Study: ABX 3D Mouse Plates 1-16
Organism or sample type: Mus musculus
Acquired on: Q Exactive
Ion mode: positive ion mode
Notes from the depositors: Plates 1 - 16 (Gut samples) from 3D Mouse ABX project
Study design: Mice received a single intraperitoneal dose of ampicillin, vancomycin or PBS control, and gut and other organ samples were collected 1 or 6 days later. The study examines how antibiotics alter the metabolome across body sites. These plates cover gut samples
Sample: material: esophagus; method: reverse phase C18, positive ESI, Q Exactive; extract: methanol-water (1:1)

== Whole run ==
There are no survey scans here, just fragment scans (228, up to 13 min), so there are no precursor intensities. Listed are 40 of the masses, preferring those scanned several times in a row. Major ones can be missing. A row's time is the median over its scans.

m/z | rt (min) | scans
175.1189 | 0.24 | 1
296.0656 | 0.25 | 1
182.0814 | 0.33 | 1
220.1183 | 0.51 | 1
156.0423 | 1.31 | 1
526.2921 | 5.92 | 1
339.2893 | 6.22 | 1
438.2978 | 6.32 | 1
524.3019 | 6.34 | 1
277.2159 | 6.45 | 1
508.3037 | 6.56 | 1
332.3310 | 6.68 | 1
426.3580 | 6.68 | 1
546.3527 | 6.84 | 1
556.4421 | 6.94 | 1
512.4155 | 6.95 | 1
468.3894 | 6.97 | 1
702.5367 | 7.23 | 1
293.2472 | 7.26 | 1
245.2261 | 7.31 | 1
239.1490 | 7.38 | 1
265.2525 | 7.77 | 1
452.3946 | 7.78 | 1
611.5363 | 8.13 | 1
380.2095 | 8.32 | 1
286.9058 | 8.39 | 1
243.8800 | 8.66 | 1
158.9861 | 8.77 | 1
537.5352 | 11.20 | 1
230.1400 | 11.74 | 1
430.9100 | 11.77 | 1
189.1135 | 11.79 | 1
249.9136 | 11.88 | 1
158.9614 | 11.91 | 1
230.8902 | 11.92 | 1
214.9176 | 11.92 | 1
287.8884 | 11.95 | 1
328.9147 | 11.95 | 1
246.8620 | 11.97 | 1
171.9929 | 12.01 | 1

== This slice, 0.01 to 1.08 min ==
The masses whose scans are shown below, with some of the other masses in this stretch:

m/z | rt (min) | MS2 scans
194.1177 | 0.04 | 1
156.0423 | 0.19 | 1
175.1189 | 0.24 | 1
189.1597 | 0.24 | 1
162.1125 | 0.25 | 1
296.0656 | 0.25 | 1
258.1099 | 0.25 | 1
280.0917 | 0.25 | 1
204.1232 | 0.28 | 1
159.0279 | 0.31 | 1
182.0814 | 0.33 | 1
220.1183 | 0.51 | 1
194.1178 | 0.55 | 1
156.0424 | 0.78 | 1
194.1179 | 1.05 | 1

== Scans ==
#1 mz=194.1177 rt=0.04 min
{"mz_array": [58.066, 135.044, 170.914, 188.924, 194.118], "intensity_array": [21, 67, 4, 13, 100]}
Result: Tentatively (4-carboxyphenyl)methyl-trimethylazanium, C[N+](C)(C)Cc1ccc(C(=O)O)cc1 or a related isomer (C11H16NO2, [M]+). (p = 0.51). Likely class: Benzene and substituted derivatives.
Peaks:
m/z 194.118 C11H16NO2+ (precursor)
m/z 135.044 C8H7O2+ (loss of C3H9N)
m/z 58.066 C3H8N+
Chance of each structure for C11H16NO2 [M]+:
(4-carboxyphenyl)methyl-trimethylazanium, C[N+](C)(C)Cc1ccc(C(=O)O)cc1 (39%)
(3-carboxyphenyl)methyl-trimethylazanium, C[N+](C)(C)Cc1cccc(C(=O)O)c1 (3%)
other (58%)

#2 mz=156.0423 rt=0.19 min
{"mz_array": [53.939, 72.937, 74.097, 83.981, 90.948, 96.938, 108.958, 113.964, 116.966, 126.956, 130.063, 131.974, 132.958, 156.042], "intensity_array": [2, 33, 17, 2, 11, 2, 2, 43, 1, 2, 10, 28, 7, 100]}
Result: Reads as inorganic or metal-containing ion. A better scan would help confirm this. (p = 0.78)

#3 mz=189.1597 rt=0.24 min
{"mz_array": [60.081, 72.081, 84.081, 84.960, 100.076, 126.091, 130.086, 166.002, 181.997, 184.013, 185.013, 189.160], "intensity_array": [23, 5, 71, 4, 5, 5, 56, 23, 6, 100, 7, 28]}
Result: Ion formula C9H21N2O2+; adduct and structure open. (p = 1.00).
Peaks:
m/z 189.160 C9H21N2O2+ (precursor)
m/z 130.086 C6H12NO2+ (loss of C3H9N)
m/z 126.091 C7H12NO+
m/z 100.076 C5H10NO+ (loss of C4H11NO)
m/z 84.081 C5H10N+
m/z 72.081 C4H10N+
m/z 60.081 C3H10N+

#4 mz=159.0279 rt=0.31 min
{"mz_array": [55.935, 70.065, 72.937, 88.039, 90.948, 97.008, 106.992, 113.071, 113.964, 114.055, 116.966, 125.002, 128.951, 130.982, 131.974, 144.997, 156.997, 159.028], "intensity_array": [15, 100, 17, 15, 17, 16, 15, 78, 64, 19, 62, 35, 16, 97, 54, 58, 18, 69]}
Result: Reads as inorganic or metal-containing ion. A better scan would help confirm this. (p = 0.78)

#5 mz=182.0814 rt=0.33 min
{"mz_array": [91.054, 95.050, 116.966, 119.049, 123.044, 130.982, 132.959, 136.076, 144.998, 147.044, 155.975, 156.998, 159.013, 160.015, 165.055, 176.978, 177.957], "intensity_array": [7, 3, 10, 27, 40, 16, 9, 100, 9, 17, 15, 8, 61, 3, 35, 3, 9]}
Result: Likely Tyrosine, NC(Cc1ccc(O)cc1)C(=O)O (C9H11NO3, [M+H]+). (p = 0.87).
Peaks:
m/z 165.055 C9H9O3+ (loss of NH3)
m/z 147.044 C9H7O2+ (loss of H2O + NH3)
m/z 136.076 C8H10NO+ tyrosine immonium
m/z 123.044 C7H7O2+ (loss of C2H5NO)
m/z 119.049 C8H7O+ (loss of CH5NO2)
m/z 91.054 C7H7+ benzyl/tropylium
Chance of each structure for C9H11NO3 [M+H]+:
Tyrosine, NC(Cc1ccc(O)cc1)C(=O)O (87%)
other (13%)

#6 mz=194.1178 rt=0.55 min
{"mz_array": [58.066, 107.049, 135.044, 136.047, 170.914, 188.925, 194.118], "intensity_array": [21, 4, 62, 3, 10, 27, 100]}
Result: Tentatively (4-carboxyphenyl)methyl-trimethylazanium, C[N+](C)(C)Cc1ccc(C(=O)O)cc1 or a related isomer (C11H16NO2, [M]+). (p = 0.52).
Peaks:
m/z 194.118 C11H16NO2+ (precursor)
m/z 135.044 C8H7O2+ (loss of C3H9N)
m/z 107.049 C7H7O+ (loss of C4H9NO)
m/z 58.066 C3H8N+
Chance of each structure for C11H16NO2 [M]+:
(4-carboxyphenyl)methyl-trimethylazanium, C[N+](C)(C)Cc1ccc(C(=O)O)cc1 (43%)
(3-carboxyphenyl)methyl-trimethylazanium, C[N+](C)(C)Cc1cccc(C(=O)O)c1 (3%)
other (54%)

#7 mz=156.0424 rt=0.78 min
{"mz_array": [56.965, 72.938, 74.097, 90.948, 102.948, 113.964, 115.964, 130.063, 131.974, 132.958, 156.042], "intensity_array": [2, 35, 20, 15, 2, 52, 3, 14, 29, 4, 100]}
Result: Reads as inorganic or metal-containing ion. A better scan would help confirm this. (p = 0.73)

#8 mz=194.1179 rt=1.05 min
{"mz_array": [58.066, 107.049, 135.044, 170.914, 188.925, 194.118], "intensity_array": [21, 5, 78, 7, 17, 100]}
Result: Tentatively (4-carboxyphenyl)methyl-trimethylazanium, C[N+](C)(C)Cc1ccc(C(=O)O)cc1 or a related isomer (C11H16NO2, [M]+). (p = 0.52).
Peaks:
m/z 194.118 C11H16NO2+ (precursor)
m/z 135.044 C8H7O2+ (loss of C3H9N)
m/z 107.049 C7H7O+ (loss of C4H9NO)
m/z 58.066 C3H8N+
Chance of each structure for C11H16NO2 [M]+:
(4-carboxyphenyl)methyl-trimethylazanium, C[N+](C)(C)Cc1ccc(C(=O)O)cc1 (43%)
(3-carboxyphenyl)methyl-trimethylazanium, C[N+](C)(C)Cc1cccc(C(=O)O)c1 (3%)
other (54%)

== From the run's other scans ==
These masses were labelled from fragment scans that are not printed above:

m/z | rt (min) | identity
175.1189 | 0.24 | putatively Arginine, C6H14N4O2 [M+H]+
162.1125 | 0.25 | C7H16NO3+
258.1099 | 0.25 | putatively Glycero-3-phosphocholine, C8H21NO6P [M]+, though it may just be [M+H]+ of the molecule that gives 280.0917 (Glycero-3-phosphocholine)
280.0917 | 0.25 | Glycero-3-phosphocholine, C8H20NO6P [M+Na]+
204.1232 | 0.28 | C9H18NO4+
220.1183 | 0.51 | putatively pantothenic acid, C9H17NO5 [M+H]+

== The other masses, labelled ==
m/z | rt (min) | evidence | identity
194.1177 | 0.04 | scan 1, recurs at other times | tentatively (4-carboxyphenyl)methyl-trimethylazanium or an isomer, C11H16NO2 [M]+, usually a lab contaminant (perhaps background, or a peak's tail)
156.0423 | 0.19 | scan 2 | probably an inorganic or metal-containing ion
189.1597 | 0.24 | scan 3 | C9H21N2O2+
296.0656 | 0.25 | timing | probably [M+K]+ of the molecule that gives 280.0917 (Glycero-3-phosphocholine)
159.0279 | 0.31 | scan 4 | probably an inorganic or metal-containing ion
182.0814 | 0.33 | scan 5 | likely Tyrosine, C9H11NO3 [M+H]+
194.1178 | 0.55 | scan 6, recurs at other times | tentatively (4-carboxyphenyl)methyl-trimethylazanium or an isomer, C11H16NO2 [M]+, usually a lab contaminant (perhaps background, or a peak's tail)
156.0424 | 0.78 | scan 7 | probably an inorganic or metal-containing ion
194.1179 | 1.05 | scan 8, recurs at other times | tentatively (4-carboxyphenyl)methyl-trimethylazanium or an isomer, C11H16NO2 [M]+, usually a lab contaminant (perhaps background, or a peak's tail)

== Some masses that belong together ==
- At 0.25 min, 2 masses probably come from one molecule, Glycero-3-phosphocholine (C8H20NO6P): 280.0917 [M+Na]+ and 296.0656 [M+K]+.